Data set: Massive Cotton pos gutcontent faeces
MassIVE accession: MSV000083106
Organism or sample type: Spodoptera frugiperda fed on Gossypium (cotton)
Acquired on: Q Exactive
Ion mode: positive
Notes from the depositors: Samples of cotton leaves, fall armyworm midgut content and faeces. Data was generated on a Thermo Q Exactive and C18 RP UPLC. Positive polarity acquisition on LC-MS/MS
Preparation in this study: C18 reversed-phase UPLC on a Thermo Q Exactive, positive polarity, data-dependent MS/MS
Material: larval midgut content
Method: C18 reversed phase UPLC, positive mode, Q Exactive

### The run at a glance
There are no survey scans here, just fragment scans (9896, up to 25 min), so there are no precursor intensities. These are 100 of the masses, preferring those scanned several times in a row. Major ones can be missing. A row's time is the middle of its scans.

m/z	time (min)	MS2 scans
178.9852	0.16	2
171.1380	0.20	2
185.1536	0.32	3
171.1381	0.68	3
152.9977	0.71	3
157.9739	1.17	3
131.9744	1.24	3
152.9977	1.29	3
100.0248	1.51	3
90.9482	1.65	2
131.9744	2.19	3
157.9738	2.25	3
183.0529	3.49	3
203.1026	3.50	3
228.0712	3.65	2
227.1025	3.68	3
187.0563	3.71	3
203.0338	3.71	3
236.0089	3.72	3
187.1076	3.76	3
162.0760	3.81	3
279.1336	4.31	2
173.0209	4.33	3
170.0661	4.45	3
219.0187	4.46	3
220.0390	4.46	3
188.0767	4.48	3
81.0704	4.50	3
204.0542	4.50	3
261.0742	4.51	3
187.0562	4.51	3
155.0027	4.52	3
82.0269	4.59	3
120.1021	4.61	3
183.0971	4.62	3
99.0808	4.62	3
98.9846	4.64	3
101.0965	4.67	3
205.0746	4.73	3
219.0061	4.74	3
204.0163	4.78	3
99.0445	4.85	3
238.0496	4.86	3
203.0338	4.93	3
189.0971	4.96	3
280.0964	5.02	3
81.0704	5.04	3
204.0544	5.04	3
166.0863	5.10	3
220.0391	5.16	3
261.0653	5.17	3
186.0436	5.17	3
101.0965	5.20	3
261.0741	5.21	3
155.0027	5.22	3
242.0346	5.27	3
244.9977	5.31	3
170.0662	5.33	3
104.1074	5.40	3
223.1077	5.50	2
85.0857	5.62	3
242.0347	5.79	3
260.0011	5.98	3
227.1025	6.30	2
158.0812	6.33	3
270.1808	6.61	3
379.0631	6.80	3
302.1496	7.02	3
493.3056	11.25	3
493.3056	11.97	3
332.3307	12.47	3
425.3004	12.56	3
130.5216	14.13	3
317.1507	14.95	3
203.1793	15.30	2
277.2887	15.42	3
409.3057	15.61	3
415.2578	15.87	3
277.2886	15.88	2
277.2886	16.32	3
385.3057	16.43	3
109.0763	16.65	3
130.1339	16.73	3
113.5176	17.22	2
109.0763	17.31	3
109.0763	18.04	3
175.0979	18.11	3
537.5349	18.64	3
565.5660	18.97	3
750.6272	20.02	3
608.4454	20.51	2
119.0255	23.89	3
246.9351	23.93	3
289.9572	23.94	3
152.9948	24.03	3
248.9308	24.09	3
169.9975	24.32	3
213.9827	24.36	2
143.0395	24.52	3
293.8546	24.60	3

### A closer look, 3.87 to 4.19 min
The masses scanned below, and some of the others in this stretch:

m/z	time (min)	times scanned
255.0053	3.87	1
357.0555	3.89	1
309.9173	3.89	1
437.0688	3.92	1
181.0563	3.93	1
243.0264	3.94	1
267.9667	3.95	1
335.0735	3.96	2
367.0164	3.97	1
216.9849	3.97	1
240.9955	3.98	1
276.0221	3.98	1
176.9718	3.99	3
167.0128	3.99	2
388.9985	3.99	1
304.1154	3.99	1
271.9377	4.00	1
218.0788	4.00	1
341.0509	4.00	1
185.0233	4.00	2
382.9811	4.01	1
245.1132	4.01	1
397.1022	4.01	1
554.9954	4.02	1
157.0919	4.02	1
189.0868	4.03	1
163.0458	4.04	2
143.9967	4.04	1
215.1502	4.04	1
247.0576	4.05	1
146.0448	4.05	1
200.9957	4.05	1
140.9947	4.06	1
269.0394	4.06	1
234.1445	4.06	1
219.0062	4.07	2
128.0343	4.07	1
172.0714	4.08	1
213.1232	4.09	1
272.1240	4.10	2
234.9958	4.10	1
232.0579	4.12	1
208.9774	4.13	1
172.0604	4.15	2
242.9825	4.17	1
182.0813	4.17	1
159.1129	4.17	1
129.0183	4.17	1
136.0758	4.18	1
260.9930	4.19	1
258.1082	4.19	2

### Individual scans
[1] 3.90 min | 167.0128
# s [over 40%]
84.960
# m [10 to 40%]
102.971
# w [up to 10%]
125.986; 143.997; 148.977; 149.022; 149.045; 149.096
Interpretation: Likely inorganic or metal-containing ion. A better scan would help confirm this.

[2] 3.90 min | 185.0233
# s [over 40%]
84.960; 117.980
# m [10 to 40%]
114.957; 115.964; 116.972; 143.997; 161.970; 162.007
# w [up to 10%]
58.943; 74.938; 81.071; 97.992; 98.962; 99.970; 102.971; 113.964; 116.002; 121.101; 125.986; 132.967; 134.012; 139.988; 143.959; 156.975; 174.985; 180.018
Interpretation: Likely inorganic or metal-containing ion.

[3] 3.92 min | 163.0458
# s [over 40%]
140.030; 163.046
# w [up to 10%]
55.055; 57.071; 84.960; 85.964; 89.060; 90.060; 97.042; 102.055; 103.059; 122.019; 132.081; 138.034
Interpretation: No confident match or formula.

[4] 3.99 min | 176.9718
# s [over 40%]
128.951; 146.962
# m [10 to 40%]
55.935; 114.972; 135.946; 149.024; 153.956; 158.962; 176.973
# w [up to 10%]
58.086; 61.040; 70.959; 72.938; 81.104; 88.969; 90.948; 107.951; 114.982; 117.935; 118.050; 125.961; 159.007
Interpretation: Likely inorganic or metal-containing ion.

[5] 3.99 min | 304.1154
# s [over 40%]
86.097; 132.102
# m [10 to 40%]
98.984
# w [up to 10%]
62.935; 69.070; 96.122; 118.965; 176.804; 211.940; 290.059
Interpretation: By mass alone: 132.102 C6H14NO2+, 86.097 C5H12N+. Formula candidates: C9H23NO8P+ 0.18; C14H19NNaO5+ 0.08.

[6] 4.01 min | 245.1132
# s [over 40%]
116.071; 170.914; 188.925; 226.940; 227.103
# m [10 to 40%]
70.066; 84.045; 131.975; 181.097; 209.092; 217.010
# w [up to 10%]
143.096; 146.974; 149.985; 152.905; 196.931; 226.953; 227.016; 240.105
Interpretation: Likely formula C10H16N2O5 ([M+H]+, ion C10H17N2O5+). Likely class: Carboxylic acids and derivatives.
Peak formulas, by exact mass:
m/z 227.103 C10H15N2O4+ loss of H2O
m/z 181.097 C9H13N2O2+ loss of CH2O2 + H2O
m/z 116.071 C5H10NO2+ loss of C5H7NO3
m/z 84.045 C4H6NO+ loss of C6H11NO4
m/z 70.066 C4H8N+ loss of C6H9NO5
Candidates for C10H16N2O5 [M+H]+, with the chance of each:
0.48 Glu-Pro, NC(CCC(=O)O)C(=O)N1CCCC1C(=O)O
0.04 NC(CCC(=O)O)C(=O)N1CC(O)CC1C=O
0.48 something else

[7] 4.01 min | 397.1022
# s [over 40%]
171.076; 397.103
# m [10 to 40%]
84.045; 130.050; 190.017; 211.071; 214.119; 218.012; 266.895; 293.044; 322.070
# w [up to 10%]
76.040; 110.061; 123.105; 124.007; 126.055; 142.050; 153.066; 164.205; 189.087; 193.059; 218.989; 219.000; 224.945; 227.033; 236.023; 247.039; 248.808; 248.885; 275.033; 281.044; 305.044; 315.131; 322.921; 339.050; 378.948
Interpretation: Likely formula C12H20N4O9S ([M+H]+, ion C12H21N4O9S+).
Peak formulas, by exact mass:
m/z 397.103 C12H21N4O9S+ (precursor)
m/z 322.070 C10H16N3O7S+ loss of C2H5NO2
m/z 315.131 C12H19N4O6+ loss of H2O3S
m/z 305.044 C10H13N2O7S+ loss of C2H8N2O2
m/z 293.044 C9H13N2O7S+ loss of C3H8N2O2
m/z 281.044 C8H13N2O7S+ loss of C4H8N2O2
m/z 247.039 C8H11N2O5S+ loss of C4H10N2O4
m/z 236.023 C7H10NO6S+ loss of C5H11N3O3
m/z 227.033 C5H11N2O6S+ loss of C7H10N2O3
m/z 218.989 C5H3N2O8+ loss of C7H18N2OS
m/z 218.012 C7H8NO5S+ loss of C5H13N3O4
m/z 214.119 C9H16N3O3+ loss of C3H5NO6S
m/z 211.071 C9H11N2O4+ loss of C3H10N2O5S
m/z 190.017 C6H8NO4S+
m/z 189.087 C7H13N2O4+
m/z 171.076 C7H11N2O3+
m/z 153.066 C7H9N2O2+
m/z 142.050 C6H8NO3+
m/z 130.050 C5H8NO3+
m/z 84.045 C4H6NO+
m/z 76.040 C2H6NO2+
Candidates for C12H20N4O9S [M+H]+, with the chance of each:
0.46 Sulfazecin, COC1(NC(=O)C(C)NC(=O)CCC(N)C(=O)O)CN(S(=O)(=O)O)C1=O
0.11 COC1(NC(C)C(=O)NC(=O)CCC(N)C(=O)O)CN(S(=O)(=O)O)C1=O
0.43 something else

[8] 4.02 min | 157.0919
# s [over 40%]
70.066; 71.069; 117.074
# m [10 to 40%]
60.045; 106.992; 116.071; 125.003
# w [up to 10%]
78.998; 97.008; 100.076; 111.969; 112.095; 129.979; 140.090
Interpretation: Unassigned.

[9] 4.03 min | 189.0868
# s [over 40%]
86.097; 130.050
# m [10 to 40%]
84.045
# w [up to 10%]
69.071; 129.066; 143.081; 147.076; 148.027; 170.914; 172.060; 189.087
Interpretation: The ion is C7H13N2O4+. Likely class: Carboxylic acids and derivatives. Possibly formed in the source.
Peak formulas, by exact mass:
m/z 189.087 C7H13N2O4+ (precursor)
m/z 172.060 C7H10NO4+ loss of NH3
m/z 147.076 C5H11N2O3+ loss of C2H2O
m/z 130.050 C5H8NO3+ loss of C2H5NO
m/z 86.097 C5H12N+ loss of C2HNO4
m/z 84.045 C4H6NO+ loss of C3H7NO3

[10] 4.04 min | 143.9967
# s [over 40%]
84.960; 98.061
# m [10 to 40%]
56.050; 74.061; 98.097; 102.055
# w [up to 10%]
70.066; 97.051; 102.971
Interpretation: Not annotated.

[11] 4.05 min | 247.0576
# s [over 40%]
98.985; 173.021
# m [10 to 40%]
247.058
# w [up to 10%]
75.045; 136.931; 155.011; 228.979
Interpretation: [M+H]+ of C6H15O8P, probably glycero-3-phospho-(1'-glycerol), O=P(O)(OCC(O)CO)OCC(O)CO.
Peak formulas, by exact mass:
m/z 247.058 C6H16O8P+ (precursor)
m/z 173.021 C3H10O6P+ loss of C3H6O2
m/z 98.985 H4O4P+ loss of C6H12O4
Candidates for C6H15O8P [M+H]+, with the chance of each:
0.72 glycero-3-phospho-(1'-glycerol), O=P(O)(OCC(O)CO)OCC(O)CO
0.04 O=P(O)(OCC(O)CO)OC(CO)CO
0.24 something else

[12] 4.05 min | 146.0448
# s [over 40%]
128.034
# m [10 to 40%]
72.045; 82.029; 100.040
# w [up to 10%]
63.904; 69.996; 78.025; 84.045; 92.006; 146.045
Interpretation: The ion is C5H8NO4+.
Peak formulas, by exact mass:
m/z 146.045 C5H8NO4+ (precursor)
m/z 128.034 C5H6NO3+ loss of H2O
m/z 100.040 C4H6NO2+ loss of CH2O2
m/z 84.045 C4H6NO+ loss of CH2O3
m/z 82.029 C4H4NO+ loss of CH2O2 + H2O
m/z 72.045 C3H6NO+ loss of C2H2O3
Candidates for C5H7NO4 [M+H]+, with the chance of each:
0.13 2-iminopentanedioic acid, N=C(CCC(=O)O)C(=O)O
0.87 something else

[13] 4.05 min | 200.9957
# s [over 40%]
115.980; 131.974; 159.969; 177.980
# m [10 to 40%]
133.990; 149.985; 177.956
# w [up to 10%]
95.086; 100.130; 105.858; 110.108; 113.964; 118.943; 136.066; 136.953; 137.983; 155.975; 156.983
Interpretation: Likely inorganic or metal-containing ion.

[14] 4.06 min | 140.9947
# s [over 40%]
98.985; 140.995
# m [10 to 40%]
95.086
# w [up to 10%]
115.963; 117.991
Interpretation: Likely formula C2H5O5P ([M+H]+, ion C2H6O5P+).
Peak formulas, by exact mass:
m/z 140.995 C2H6O5P+ (precursor)
m/z 98.985 H4O4P+ loss of C2H2O
Candidates for C2H5O5P [M+H]+, with the chance of each:
0.41 Acetyl phosphate, CC(=O)OP(=O)(O)O
0.12 oxiran-2-yl dihydrogen phosphate, O=P(O)(O)OC1CO1
0.08 Phosphonoacetate, O=C(O)CP(=O)(O)O
0.39 something else

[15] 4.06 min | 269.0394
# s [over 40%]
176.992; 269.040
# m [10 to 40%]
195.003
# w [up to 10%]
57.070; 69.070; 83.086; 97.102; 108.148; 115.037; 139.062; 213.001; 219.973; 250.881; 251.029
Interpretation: Elutes with scan 11, and together they fit one molecule, C6H15O8P, as [M+H]+ there and [M+Na]+ here. So this ion is probably C6H15NaO8P+.
Peak formulas, by exact mass:
m/z 269.040 C6H15NaO8P+ (precursor)
m/z 251.029 C6H13NaO7P+ loss of H2O
m/z 195.003 C3H9NaO6P+ loss of C3H6O2
m/z 176.992 C3H7NaO5P+ loss of C3H8O3
m/z 115.037 C3H8NaO3+ loss of C3H7O5P
m/z 83.086 C6H11+
m/z 69.070 C5H9+
m/z 57.070 C4H9+
Candidates for C6H15O8P [M+Na]+, with the chance of each:
0.51 glycero-3-phospho-(1'-glycerol), O=P(O)(OCC(O)CO)OCC(O)CO
0.07 bis(1,3-dihydroxypropan-2-yl) hydrogen phosphate, O=P(O)(OC(CO)CO)OC(CO)CO
0.04 O=P(O)(OCC(O)CO)OC(CO)CO
0.38 something else

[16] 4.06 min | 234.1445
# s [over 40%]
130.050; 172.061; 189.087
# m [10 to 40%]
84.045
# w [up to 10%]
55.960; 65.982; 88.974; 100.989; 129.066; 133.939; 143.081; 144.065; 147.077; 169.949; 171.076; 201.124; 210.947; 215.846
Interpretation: The ion is C9H20N3O4+. Likely class: Carboxylic acids and derivatives.
Peak formulas, by exact mass:
m/z 189.087 C7H13N2O4+ loss of C2H7N
m/z 171.076 C7H11N2O3+
m/z 147.077 C5H11N2O3+ loss of C4H9NO
m/z 143.081 C6H11N2O2+ loss of C3H9NO2
m/z 130.050 C5H8NO3+ loss of C4H12N2O
m/z 129.066 C5H9N2O2+ loss of C4H11NO2
m/z 84.045 C4H6NO+ loss of C5H14N2O3

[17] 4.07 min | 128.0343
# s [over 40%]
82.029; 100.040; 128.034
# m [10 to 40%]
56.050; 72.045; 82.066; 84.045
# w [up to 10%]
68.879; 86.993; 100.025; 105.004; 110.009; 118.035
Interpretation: The ion is C5H6NO3+.
Peak formulas, by exact mass:
m/z 128.034 C5H6NO3+ (precursor)
m/z 100.040 C4H6NO2+ loss of CO
m/z 84.045 C4H6NO+ loss of CO2
m/z 82.029 C4H4NO+ loss of CH2O2
m/z 72.045 C3H6NO+ loss of C2O2
m/z 56.050 C3H6N+ loss of C2O3

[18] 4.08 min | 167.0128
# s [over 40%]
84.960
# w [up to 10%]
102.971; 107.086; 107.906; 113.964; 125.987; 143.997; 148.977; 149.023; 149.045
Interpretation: Likely inorganic or metal-containing ion. A better scan would help confirm this.

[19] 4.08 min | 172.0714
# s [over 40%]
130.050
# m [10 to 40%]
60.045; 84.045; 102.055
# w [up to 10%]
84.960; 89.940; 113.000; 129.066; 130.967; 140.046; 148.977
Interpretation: Likely formula C6H9N3O3 ([M+H]+, ion C6H10N3O3+).
Peak formulas, by exact mass:
m/z 140.046 C5H6N3O2+ loss of CH4O
m/z 130.050 C5H8NO3+ loss of CH2N2
m/z 102.055 C4H8NO2+ loss of C2H2N2O
m/z 84.045 C4H6NO+ loss of C2H4N2O2
m/z 60.045 C2H6NO+ loss of C4H4N2O2
Candidates for C6H9N3O3 [M+H]+, with the chance of each:
0.12 N#CNC(=O)CCC(N)C(=O)O (in silico)
0.05 6-diazo-5-oxo-L-norleucine, [N-]=[N+]=CC(=O)CCC(N)C(=O)O
0.83 something else

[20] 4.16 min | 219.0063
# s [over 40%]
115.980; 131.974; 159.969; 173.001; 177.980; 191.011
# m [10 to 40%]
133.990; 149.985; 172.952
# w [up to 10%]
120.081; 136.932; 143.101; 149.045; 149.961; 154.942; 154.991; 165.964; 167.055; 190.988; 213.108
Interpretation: Likely inorganic or metal-containing ion.

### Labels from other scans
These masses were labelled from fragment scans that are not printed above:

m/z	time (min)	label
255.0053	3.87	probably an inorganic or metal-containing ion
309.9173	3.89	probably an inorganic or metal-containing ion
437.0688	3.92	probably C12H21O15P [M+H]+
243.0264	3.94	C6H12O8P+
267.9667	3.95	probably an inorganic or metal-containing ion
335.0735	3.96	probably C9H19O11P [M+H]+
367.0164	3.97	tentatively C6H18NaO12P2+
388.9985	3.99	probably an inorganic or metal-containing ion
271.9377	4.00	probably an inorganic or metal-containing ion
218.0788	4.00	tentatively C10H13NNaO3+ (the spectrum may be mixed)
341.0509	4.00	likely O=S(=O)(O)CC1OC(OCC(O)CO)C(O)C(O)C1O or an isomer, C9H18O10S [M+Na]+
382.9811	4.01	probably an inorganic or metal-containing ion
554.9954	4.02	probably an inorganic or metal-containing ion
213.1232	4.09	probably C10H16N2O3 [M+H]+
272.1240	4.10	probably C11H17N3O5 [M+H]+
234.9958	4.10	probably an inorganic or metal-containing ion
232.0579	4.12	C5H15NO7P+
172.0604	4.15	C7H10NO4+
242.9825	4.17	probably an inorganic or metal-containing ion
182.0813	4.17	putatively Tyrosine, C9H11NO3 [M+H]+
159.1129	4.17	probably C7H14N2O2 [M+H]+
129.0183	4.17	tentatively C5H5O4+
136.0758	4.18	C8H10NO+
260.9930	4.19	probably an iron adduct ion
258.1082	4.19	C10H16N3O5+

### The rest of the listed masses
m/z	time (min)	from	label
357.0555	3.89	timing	probably [M+Na]+ of the molecule that gives 335.0735 (C9H19O11P)
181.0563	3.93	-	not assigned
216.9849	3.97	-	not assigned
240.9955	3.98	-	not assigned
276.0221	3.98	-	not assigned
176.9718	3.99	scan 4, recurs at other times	probably an inorganic or metal-containing ion (perhaps background, or a peak's tail)
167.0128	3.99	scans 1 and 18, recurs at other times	probably an inorganic or metal-containing ion (perhaps background, or a peak's tail)
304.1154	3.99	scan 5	not assigned
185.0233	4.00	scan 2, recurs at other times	probably an inorganic or metal-containing ion (perhaps background, or a peak's tail)
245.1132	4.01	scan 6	probably C10H16N2O5 [M+H]+
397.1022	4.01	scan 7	probably C12H20N4O9S [M+H]+
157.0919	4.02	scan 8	not assigned
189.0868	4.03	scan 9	C7H13N2O4+
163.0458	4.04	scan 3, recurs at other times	not assigned (perhaps background, or a peak's tail)
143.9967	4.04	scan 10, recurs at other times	not assigned (perhaps background, or a peak's tail)
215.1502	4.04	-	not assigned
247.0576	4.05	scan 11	likely glycero-3-phospho-(1'-glycerol), C6H15O8P [M+H]+
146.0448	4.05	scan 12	C5H8NO4+
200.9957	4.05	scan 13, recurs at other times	probably an inorganic or metal-containing ion (perhaps background, or a peak's tail)
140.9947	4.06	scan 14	probably C2H5O5P [M+H]+
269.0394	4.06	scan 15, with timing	probably [M+Na]+ of the molecule that gives 247.0576 (likely glycero-3-phospho-(1'-glycerol))
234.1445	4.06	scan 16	C9H20N3O4+
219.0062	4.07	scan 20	probably an inorganic or metal-containing ion
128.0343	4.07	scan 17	C5H6NO3+
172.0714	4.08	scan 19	probably C6H9N3O3 [M+H]+
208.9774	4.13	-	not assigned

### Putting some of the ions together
- At 3.96 min, 2 masses probably come from one molecule, C9H19O11P: 335.0735 [M+H]+ and 357.0555 [M+Na]+.
- At 4.05 min, 2 masses probably come from one molecule, likely glycero-3-phospho-(1'-glycerol) (C6H15O8P): 247.0576 [M+H]+ and 269.0394 [M+Na]+.